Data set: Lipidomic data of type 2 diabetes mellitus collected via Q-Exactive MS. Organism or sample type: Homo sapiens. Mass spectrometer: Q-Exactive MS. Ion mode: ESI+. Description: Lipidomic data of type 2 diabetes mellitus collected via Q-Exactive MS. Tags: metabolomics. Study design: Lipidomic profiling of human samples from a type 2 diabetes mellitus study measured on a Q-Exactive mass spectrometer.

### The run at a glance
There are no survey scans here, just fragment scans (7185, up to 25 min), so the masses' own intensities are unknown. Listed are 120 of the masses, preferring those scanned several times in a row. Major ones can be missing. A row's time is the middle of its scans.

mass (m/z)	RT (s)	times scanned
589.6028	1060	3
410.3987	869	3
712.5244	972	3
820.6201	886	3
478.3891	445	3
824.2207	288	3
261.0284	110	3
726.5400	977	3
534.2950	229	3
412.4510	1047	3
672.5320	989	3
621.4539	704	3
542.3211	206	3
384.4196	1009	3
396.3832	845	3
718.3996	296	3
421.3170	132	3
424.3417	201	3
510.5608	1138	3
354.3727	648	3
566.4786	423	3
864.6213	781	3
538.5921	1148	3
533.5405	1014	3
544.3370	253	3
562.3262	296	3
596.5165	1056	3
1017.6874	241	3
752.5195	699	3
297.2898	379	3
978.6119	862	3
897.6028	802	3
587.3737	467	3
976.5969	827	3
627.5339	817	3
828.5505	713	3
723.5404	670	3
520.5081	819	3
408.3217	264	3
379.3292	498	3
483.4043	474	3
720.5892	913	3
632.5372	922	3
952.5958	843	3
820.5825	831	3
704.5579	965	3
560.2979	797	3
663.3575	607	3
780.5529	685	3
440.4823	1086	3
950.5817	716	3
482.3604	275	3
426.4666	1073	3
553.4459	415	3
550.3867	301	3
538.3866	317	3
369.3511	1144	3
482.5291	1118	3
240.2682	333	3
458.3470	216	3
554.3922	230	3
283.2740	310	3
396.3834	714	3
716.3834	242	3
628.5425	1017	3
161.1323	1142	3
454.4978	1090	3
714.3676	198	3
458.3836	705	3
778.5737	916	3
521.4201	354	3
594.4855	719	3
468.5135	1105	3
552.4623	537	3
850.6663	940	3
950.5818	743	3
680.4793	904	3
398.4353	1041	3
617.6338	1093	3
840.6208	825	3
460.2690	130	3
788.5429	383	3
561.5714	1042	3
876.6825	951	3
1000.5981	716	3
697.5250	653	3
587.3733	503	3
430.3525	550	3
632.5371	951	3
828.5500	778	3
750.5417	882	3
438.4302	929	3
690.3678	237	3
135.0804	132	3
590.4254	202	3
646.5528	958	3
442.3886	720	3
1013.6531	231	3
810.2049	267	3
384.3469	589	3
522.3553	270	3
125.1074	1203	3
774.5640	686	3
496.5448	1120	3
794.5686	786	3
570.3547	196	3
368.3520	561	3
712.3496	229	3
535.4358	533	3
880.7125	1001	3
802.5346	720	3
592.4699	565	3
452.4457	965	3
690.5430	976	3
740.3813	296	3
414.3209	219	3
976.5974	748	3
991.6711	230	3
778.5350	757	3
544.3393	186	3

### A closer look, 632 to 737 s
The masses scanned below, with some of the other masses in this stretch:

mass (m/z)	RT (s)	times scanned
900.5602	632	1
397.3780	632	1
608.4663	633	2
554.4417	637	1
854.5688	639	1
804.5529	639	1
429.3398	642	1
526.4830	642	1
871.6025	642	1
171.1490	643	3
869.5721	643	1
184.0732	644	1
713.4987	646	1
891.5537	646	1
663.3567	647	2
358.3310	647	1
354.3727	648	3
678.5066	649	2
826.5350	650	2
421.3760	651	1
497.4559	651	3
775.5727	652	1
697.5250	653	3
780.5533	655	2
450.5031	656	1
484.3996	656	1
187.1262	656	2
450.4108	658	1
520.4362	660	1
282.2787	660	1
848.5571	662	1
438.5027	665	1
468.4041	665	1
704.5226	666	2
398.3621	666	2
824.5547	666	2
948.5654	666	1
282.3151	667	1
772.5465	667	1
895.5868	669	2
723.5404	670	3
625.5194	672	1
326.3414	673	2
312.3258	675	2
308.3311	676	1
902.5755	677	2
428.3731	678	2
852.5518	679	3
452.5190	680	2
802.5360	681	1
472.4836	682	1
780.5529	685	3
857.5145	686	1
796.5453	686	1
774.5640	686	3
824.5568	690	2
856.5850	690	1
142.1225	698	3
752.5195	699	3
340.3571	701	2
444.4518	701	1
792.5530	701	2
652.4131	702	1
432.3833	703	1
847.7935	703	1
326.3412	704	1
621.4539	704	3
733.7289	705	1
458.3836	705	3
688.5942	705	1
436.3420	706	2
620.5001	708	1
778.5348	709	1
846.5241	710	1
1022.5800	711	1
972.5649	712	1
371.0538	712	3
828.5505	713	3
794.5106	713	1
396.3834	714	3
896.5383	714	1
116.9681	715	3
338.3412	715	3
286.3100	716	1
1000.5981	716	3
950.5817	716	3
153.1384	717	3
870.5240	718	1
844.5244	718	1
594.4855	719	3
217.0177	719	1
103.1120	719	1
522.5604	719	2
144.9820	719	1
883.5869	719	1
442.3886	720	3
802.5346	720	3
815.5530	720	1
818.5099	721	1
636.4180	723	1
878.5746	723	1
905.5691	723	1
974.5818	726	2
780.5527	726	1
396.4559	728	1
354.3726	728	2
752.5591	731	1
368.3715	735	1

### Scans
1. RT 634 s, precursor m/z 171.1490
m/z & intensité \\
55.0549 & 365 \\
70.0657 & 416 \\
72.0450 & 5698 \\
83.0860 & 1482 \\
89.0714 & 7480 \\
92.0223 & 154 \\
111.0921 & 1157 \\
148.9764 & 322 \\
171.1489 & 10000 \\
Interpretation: Likely formula C9H18N2O ([M+H]+, ion C9H19N2O+).
Peak formulas, by exact mass: 55.0549: C4H7+ | 70.0657: C4H8N+ | 72.0450: C3H6NO+ | 83.0860: C6H11+ | 89.0714: C3H9N2O+ | 111.0921: C6H11N2+ | 171.1489: precursor
Ranked candidates for C9H18N2O [M+H]+: 3-Cyclohexyl-1,1-dimethylurea, CN(C)C(=O)NC1CCCCC1, p=0.28 | other, p=0.72

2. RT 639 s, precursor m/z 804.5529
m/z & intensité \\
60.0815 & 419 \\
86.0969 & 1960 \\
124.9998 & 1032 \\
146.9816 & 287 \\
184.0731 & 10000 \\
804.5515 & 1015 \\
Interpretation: Likely formula C46H78NO8P ([M+H]+, ion C46H79NO8P+).
Peak formulas, by exact mass: 60.0815: C3H10N+ | 86.0969: C5H12N+ | 124.9998: C2H6O4P+ | 184.0731: C5H15NO4P+ | 804.5515: precursor

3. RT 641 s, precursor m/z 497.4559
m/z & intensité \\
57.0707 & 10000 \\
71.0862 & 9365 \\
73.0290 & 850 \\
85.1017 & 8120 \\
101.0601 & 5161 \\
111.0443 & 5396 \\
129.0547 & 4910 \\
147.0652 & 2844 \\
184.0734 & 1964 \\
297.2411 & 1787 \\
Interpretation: Composition C31H61O4+; not identified further.
Peak formulas, by exact mass: 57.0707: C4H9+ | 71.0862: C5H11+ | 73.0290: C3H5O2+ | 85.1017: C6H13+ | 101.0601: C5H9O2+ | 111.0443: C6H7O2+ | 129.0547: C6H9O3+ | 147.0652: C6H11O4+

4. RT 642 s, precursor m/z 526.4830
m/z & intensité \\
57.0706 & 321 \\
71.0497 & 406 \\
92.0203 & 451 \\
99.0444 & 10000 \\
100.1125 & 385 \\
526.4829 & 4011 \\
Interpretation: Formula only (level 4): ion C32H64NO4+; adduct uncertain.
Peak formulas, by exact mass: 71.0497: C4H7O+ | 99.0444: C5H7O2+ | 526.4829: precursor

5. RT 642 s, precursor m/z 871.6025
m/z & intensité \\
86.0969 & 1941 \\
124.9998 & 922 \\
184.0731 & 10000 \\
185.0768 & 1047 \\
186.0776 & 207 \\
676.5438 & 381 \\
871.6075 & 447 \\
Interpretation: Ion formula probably C51H85NO8P+.

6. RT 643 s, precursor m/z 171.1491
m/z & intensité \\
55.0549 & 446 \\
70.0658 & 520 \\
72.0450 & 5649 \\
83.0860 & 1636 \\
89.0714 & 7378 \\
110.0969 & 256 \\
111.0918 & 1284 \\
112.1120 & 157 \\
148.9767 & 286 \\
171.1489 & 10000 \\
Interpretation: Likely formula C9H18N2O ([M+H]+, ion C9H19N2O+).
Peak formulas, by exact mass: 55.0549: C4H7+ | 70.0658: C4H8N+ | 72.0450: C3H6NO+ | 83.0860: C6H11+ | 89.0714: C3H9N2O+ | 111.0918: C6H11N2+ | 171.1489: precursor
Ranked candidates for C9H18N2O [M+H]+: 3-Cyclohexyl-1,1-dimethylurea, CN(C)C(=O)NC1CCCCC1, p=0.28 | other, p=0.72

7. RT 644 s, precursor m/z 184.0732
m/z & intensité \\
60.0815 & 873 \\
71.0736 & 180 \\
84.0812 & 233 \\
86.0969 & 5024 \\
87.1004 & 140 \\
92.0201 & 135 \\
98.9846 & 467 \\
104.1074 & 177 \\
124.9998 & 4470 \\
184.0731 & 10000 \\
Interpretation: Composition C5H15NO4P+; not identified further.
Peak formulas, by exact mass: 60.0815: C3H10N+ | 84.0812: C5H10N+ | 86.0969: C5H12N+ | 98.9846: H4O4P+ | 124.9998: C2H6O4P+ | 184.0731: precursor

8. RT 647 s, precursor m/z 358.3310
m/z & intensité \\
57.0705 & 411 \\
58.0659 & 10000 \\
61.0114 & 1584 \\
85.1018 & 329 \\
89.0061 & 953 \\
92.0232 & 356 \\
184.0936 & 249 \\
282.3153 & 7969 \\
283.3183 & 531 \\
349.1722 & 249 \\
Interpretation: Composition C21H44NO3+; not identified further.
Peak formulas, by exact mass: 57.0705: C4H9+ | 58.0659: C3H8N+ | 282.3153: C19H40N+

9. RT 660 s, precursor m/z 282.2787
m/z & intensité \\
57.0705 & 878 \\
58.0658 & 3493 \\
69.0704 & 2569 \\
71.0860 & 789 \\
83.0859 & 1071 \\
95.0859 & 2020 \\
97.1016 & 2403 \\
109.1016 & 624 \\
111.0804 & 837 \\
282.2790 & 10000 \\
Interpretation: Composition C18H36NO+; not identified further.
Peak formulas, by exact mass: 57.0705: C4H9+ | 58.0658: C3H8N+ | 69.0704: C5H9+ | 71.0860: C5H11+ | 83.0859: C6H11+ | 95.0859: C7H11+ | 97.1016: C7H13+ | 109.1016: C8H13+ | 111.0804: C7H11O+ | 282.2790: precursor
Ranked candidates: CCCCCCCCCCCCCCC(=O)NC1CC1 as [M+H]+ (in silico), p=0.11 | N-(2-hydroxypropyl)pentadecanamide, CCCCCCCCCCCCCCC(=O)NCC(C)O as [M+H-H2O]+, p=0.04 | other, p=0.85

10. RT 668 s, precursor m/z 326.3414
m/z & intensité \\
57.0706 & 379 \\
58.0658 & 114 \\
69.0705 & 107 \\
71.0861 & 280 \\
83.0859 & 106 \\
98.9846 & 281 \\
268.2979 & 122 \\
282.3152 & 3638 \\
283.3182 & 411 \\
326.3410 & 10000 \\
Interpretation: Composition C21H44NO+; not identified further.
Peak formulas, by exact mass: 57.0706: C4H9+ | 71.0861: C5H11+ | 282.3152: C19H40N+ | 326.3410: precursor

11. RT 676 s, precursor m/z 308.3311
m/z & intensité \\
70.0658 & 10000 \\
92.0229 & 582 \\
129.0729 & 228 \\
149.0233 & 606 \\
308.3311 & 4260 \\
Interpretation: Composition C21H42N+; not identified further. Another ion of the same compound would help confirm this.
Peak formulas, by exact mass: 70.0658: C4H8N+ | 308.3311: precursor

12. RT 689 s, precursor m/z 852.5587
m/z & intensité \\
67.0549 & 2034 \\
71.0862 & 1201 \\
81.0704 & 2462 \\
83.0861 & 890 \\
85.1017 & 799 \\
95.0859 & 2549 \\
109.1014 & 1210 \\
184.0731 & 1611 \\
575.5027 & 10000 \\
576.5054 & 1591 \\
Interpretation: PI 34:2, C43H79O13P, [M+NH4]+; phosphatidylinositol by its class-specific fragments.
Peak formulas, by exact mass: 67.0549: C5H7+ | 71.0862: C5H11+ | 81.0704: C6H9+ | 83.0861: C6H11+ | 85.1017: C6H13+ | 95.0859: C7H11+ | 109.1014: C8H13+

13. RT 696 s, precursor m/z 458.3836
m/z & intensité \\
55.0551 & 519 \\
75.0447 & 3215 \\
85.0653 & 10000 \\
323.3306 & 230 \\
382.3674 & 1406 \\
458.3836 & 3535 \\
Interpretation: Ion formula probably C26H52NO5+.
Peak formulas, by exact mass: 55.0551: C4H7+ | 75.0447: C3H7O2+ | 85.0653: C5H9O+ | 458.3836: precursor

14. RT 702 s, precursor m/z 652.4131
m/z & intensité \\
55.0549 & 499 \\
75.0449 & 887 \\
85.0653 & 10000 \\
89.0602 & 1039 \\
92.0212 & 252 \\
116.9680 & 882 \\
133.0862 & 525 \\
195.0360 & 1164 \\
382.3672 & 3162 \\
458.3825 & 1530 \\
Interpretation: Fragments with one fitting formula: 133.0862 C6H13O3+, 89.0602 C4H9O2+, 85.0653 C5H9O+.

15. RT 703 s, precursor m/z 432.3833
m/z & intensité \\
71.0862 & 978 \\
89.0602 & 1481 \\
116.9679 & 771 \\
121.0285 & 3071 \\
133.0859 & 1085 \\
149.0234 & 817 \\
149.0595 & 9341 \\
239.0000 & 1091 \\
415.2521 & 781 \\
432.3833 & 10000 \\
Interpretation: Ion formula probably C28H50NO2+. This spectrum alone may not be enough to confirm it.
Peak formulas, by exact mass: 71.0862: C5H11+ | 121.0285: C7H5O2+ | 149.0595: C9H9O2+ | 432.3833: precursor

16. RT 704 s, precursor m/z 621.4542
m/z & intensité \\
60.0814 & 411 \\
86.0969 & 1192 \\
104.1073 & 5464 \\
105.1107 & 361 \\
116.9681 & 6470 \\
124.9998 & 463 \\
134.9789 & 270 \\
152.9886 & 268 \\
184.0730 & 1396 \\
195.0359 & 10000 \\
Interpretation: Fragments with one fitting formula: 104.1073 C5H14NO+, 86.0969 C5H12N+.

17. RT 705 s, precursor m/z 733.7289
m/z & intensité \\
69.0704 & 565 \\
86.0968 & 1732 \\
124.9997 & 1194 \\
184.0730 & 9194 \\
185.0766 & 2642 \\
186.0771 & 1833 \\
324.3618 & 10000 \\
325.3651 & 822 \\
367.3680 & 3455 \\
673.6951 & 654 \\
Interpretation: Fragments with one fitting formula: 86.0968 C5H12N+, 69.0704 C5H9+.

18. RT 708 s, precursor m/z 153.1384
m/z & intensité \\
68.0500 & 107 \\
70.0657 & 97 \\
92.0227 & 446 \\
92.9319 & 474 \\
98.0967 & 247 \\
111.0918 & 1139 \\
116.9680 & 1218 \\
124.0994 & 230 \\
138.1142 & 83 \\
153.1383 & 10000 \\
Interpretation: Composition C9H17N2+; not identified further.

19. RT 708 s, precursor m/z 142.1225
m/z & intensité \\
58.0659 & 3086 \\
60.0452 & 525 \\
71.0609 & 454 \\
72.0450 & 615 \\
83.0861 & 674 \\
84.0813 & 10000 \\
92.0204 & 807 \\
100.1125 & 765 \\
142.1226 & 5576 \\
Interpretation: Likely formula C8H15NO ([M+H]+, ion C8H16NO+).
Peak formulas, by exact mass: 58.0659: C3H8N+ | 60.0452: C2H6NO+ | 72.0450: C3H6NO+ | 83.0861: C6H11+ | 84.0813: C5H10N+ | 100.1125: C6H14N+ | 142.1226: precursor

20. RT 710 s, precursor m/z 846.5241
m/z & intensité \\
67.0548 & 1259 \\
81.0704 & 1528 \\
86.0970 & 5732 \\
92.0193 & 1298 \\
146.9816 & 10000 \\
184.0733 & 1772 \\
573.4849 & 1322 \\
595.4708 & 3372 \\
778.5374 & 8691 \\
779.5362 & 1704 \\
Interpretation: Fragments with one fitting formula: 86.0970 C5H12N+, 81.0704 C6H9+, 67.0548 C5H7+.

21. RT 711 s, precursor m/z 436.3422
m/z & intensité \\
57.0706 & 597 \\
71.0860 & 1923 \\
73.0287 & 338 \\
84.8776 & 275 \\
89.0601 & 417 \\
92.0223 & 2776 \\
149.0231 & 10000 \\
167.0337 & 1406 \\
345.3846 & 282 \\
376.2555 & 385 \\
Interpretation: Likely formula C26H42O4 ([M+NH4]+, ion C26H46NO4+).
Peak formulas, by exact mass: 57.0706: C4H9+ | 71.0860: C5H11+ | 149.0231: C8H5O3+ | 167.0337: C8H7O4+
Ranked candidates for C26H42O4 [M+NH4]+: Dinonyl phthalate, CCCCCCCCCOC(=O)c1ccccc1C(=O)OCCCCCCCCC, p=0.11 | Octyl decyl phthalate, CCCCCCCCCCOC(=O)c1ccccc1C(=O)OCCCCCCCC, p=0.05 | 1-O-heptyl 2-O-undecyl benzene-1,2-dicarboxylate, CCCCCCCCCCCOC(=O)c1ccccc1C(=O)OCCCCCCC, p=0.04 | bis(2-ethylheptyl) benzene-1,2-dicarboxylate, CCCCCC(CC)COC(=O)c1ccccc1C(=O)OCC(CC)CCCCC, p=0.03 | other, p=0.77

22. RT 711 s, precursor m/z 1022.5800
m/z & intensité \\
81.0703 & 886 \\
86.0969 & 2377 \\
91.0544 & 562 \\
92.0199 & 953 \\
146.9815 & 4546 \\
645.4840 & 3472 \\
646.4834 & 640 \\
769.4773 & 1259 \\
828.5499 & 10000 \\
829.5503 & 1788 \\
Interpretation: Fragments with one fitting formula: 91.0544 C7H7+, 86.0969 C5H12N+, 81.0703 C6H9+.

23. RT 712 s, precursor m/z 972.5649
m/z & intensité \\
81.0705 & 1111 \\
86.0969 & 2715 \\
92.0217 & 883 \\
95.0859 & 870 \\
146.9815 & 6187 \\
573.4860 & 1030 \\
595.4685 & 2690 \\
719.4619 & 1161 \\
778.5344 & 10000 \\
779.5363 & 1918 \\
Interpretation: Fragments with one fitting formula: 95.0859 C7H11+, 86.0969 C5H12N+, 81.0705 C6H9+.

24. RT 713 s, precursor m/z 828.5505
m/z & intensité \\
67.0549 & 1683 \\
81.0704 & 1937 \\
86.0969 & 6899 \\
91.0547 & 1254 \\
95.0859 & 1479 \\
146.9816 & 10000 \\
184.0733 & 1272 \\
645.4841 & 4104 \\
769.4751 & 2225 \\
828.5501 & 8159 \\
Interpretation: Likely formula C46H80NO8P ([M+Na]+, ion C46H80NNaO8P+). Likely class: Glycerophospholipids.
Peak formulas, by exact mass: 67.0549: C5H7+ | 81.0704: C6H9+ | 86.0969: C5H12N+ | 91.0547: C7H7+ | 95.0859: C7H11+ | 146.9816: C2H5NaO4P+ | 645.4841: C34H71NaO7P+ | 828.5501: precursor

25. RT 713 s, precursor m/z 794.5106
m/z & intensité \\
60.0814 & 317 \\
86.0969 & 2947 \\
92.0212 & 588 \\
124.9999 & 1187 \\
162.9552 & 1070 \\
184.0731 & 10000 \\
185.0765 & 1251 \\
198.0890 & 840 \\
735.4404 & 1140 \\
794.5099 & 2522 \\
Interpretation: Precursor loses C3H9N to 735.4404. Fragments with one fitting formula: 86.0969 C5H12N+.

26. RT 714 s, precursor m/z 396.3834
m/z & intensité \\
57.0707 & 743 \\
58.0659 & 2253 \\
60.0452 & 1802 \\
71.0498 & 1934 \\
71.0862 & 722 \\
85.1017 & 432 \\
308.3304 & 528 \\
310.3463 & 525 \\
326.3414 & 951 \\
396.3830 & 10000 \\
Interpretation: Ion formula probably C25H50NO2+.
Peak formulas, by exact mass: 57.0707: C4H9+ | 58.0659: C3H8N+ | 60.0452: C2H6NO+ | 71.0498: C4H7O+ | 71.0862: C5H11+ | 85.1017: C6H13+ | 326.3414: C21H44NO+ | 396.3830: precursor

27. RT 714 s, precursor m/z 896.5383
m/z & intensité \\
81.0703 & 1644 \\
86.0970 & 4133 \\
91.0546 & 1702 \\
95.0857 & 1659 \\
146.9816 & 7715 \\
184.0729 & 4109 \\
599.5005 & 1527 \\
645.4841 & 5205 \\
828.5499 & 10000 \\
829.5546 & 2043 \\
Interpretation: Fragments with one fitting formula: 95.0857 C7H11+, 91.0546 C7H7+, 86.0970 C5H12N+, 81.0703 C6H9+.

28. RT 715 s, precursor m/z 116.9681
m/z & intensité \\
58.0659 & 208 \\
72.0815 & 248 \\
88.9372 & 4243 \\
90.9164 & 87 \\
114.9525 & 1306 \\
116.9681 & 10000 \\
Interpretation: Reads as inorganic or metal-containing ion.

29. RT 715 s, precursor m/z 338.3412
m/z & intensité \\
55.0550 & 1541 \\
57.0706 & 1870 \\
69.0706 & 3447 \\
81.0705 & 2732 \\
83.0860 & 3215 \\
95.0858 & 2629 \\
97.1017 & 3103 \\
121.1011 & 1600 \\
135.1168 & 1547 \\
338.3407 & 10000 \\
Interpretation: Tentatively the lipid FA 22:1 amide (C22H43NO, [M+H]+).
Peak formulas, by exact mass: 55.0550: C4H7+ | 57.0706: C4H9+ | 69.0706: C5H9+ | 81.0705: C6H9+ | 83.0860: C6H11+ | 95.0858: C7H11+ | 97.1017: C7H13+ | 121.1011: C9H13+ | 135.1168: C10H15+ | 338.3407: precursor

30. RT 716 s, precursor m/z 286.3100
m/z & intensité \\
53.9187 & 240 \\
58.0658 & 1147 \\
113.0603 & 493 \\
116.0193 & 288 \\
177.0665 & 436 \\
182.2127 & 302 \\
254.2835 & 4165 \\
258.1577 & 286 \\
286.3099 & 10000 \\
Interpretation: Composition C18H40NO+; not identified further. A better scan would help confirm this.

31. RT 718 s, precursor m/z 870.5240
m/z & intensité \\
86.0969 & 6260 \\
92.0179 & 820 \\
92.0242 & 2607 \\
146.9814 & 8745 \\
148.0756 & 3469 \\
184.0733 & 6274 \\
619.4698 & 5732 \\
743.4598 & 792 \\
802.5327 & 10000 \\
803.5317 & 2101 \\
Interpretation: Fragments with one fitting formula: 148.0756 C9H10NO+, 92.0242 C4H2N3+, 86.0969 C5H12N+.

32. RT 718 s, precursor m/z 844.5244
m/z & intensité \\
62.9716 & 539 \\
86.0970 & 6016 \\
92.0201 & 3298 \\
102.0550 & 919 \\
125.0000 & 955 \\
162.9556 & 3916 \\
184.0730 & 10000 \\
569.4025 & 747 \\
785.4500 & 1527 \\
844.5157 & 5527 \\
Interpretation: Fragments with one fitting formula: 102.0550 C4H8NO2+, 86.0970 C5H12N+.

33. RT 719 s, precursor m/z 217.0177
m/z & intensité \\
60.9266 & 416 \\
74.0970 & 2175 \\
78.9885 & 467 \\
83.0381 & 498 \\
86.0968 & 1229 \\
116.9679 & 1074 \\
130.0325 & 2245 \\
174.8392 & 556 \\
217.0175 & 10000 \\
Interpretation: Unassigned.

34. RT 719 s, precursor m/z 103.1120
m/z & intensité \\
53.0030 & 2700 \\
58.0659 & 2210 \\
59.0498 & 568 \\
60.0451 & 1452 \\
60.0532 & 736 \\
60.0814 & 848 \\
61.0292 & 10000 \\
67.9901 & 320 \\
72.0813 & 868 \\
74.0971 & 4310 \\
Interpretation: Fragments with one fitting formula: 74.0971 C4H12N+, 72.0813 C4H10N+, 60.0814 C3H10N+.

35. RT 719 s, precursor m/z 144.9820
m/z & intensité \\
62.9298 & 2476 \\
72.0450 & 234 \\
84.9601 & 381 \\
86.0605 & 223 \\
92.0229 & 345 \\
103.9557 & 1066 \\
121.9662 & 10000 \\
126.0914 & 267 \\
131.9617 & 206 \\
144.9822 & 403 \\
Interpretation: Reads as inorganic or metal-containing ion.

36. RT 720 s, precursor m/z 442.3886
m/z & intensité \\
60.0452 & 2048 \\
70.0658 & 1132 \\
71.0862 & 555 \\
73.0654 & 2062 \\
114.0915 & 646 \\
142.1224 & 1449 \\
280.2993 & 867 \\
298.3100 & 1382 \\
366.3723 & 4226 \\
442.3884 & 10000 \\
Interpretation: Likely formula C26H51NO4 ([M+H]+, ion C26H52NO4+).
Peak formulas, by exact mass: 60.0452: C2H6NO+ | 70.0658: C4H8N+ | 71.0862: C5H11+ | 73.0654: C4H9O+ | 114.0915: C6H12NO+ | 142.1224: C8H16NO+ | 442.3884: precursor

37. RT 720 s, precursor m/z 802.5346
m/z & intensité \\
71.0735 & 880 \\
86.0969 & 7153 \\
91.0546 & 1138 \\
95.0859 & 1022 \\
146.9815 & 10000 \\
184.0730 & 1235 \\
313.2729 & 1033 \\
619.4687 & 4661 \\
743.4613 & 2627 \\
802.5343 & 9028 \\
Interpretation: Composition C44H78NNaO8P+; not identified further. Likely class: Glycerophospholipids.
Peak formulas, by exact mass: 86.0969: C5H12N+ | 91.0546: C7H7+ | 95.0859: C7H11+ | 146.9815: C2H5NaO4P+ | 619.4687: C32H69NaO7P+ | 802.5343: precursor

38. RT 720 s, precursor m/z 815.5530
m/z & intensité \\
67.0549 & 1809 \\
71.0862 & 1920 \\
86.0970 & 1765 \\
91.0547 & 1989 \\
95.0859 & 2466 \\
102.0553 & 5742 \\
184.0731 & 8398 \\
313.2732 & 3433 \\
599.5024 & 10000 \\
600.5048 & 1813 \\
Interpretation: Fragments with one fitting formula: 102.0553 C4H8NO2+, 95.0859 C7H11+, 91.0547 C7H7+, 86.0970 C5H12N+, 71.0862 C5H11+.

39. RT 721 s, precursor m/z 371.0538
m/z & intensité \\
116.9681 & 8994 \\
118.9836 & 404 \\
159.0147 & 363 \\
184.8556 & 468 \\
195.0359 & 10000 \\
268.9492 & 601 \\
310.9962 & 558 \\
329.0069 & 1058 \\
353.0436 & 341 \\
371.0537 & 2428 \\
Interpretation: Reads as metal adduct ion.

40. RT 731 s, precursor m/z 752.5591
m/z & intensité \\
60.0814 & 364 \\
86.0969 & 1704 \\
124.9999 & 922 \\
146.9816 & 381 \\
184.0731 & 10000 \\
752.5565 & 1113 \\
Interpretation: Likely formula C43H78NO7P ([M+H]+, ion C43H79NO7P+). Likely class: Glycerophospholipids.
Peak formulas, by exact mass: 86.0969: C5H12N+ | 124.9999: C2H6O4P+ | 184.0731: C5H15NO4P+ | 752.5565: precursor

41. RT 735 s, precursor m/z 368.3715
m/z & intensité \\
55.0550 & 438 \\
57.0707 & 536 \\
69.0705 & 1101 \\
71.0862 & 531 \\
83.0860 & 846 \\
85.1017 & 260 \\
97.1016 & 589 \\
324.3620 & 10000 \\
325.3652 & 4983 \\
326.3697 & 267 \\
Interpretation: Ion formula probably C23H47N2O+. The selected precursor is its M+1 isotope peak.

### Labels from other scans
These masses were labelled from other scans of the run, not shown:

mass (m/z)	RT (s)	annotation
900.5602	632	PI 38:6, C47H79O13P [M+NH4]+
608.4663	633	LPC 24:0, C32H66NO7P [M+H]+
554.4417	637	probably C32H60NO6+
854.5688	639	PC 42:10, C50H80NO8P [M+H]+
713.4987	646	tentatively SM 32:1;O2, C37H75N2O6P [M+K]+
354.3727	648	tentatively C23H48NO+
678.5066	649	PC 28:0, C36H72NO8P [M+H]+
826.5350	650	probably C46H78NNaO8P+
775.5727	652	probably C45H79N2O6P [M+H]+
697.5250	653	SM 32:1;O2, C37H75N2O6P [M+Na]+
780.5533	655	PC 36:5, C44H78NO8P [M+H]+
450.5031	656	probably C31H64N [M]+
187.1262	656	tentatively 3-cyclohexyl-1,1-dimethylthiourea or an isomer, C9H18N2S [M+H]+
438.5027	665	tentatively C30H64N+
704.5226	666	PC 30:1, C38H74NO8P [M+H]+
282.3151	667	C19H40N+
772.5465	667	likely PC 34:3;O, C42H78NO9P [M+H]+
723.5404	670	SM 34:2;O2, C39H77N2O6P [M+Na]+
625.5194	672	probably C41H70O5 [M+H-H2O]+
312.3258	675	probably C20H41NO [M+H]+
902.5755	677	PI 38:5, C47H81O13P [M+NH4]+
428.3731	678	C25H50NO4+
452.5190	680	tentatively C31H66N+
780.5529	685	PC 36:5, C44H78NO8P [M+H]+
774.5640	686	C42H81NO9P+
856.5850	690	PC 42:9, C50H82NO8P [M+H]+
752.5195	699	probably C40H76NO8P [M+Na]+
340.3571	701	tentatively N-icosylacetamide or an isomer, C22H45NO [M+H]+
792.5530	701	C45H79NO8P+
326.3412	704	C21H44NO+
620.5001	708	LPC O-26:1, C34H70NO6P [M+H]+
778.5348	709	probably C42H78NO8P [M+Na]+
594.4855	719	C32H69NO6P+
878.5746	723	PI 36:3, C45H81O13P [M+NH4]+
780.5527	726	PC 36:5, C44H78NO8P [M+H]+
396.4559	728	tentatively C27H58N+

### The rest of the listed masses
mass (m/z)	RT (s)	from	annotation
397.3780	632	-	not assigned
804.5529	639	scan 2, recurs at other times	probably C46H78NO8P [M+H]+ (perhaps background, or a peak's tail)
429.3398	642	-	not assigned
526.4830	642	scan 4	C32H64NO4+
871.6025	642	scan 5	perhaps an isotope peak of C51H85NO8P+
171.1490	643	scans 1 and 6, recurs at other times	probably C9H18N2O [M+H]+ (perhaps background, or a peak's tail)
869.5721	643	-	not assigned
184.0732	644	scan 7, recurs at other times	C5H15NO4P+ (perhaps background, or a peak's tail)
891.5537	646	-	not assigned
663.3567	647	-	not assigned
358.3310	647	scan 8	C21H44NO3+
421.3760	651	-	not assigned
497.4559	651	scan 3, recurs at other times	C31H61O4+ (perhaps background, or a peak's tail)
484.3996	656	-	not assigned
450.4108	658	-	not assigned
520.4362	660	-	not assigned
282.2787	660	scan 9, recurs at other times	C18H36NO+ (perhaps background, or a peak's tail)
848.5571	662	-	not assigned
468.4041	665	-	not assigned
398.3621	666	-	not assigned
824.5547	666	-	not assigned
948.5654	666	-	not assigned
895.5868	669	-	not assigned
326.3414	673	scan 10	C21H44NO+
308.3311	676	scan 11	probably C21H42N+
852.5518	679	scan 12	PI 34:2, C43H79O13P [M+NH4]+
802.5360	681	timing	probably [M+Na]+ of the molecule that gives 780.5529 (PC 36:5)
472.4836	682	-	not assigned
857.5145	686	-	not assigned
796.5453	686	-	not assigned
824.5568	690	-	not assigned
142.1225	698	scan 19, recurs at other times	probably C8H15NO [M+H]+ (perhaps background, or a peak's tail)
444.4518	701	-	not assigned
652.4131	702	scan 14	not assigned
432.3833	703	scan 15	tentatively C28H50NO2+
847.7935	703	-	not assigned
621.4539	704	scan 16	not assigned
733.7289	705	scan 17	not assigned
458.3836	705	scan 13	tentatively C26H52NO5+
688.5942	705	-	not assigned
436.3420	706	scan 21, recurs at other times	probably C26H42O4 [M+NH4]+ (perhaps background, or a peak's tail)
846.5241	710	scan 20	not assigned
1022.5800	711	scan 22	not assigned
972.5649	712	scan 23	not assigned
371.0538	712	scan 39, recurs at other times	probably a metal adduct ion (perhaps background, or a peak's tail)
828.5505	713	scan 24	probably C46H80NO8P [M+Na]+
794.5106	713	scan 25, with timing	probably [M+K]+ of the molecule that gives 778.5348 (C42H78NO8P)
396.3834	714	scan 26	tentatively C25H50NO2+
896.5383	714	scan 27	not assigned
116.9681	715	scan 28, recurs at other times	probably an inorganic or metal-containing ion (perhaps background, or a peak's tail)
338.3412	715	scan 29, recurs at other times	tentatively FA 22:1 amide, C22H43NO [M+H]+, usually a lab contaminant (perhaps background, or a peak's tail)
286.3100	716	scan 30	probably C18H40NO+
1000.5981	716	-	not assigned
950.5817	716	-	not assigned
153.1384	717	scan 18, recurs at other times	probably C9H17N2+ (perhaps background, or a peak's tail)
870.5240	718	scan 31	not assigned
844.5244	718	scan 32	not assigned
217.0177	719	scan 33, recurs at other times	not assigned (perhaps background, or a peak's tail)
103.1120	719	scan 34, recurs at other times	not assigned (perhaps background, or a peak's tail)
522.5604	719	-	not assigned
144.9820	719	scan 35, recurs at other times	probably an inorganic or metal-containing ion (perhaps background, or a peak's tail)
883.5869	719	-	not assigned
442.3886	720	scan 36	probably C26H51NO4 [M+H]+
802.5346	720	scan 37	C44H78NNaO8P+
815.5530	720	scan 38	not assigned
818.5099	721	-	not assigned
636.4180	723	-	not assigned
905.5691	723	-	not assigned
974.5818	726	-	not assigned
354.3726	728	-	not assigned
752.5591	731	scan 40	probably C43H78NO7P [M+H]+
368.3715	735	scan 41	perhaps an isotope peak of C23H47N2O+

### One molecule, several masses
- At 685 s, 2 masses probably come from one molecule, PC 36:5 (C44H78NO8P): 780.5529 [M+H]+ and 802.5360 [M+Na]+.
- At 709 s, 2 masses probably come from one molecule, C42H78NO8P: 778.5348 [M+Na]+ and 794.5106 [M+K]+.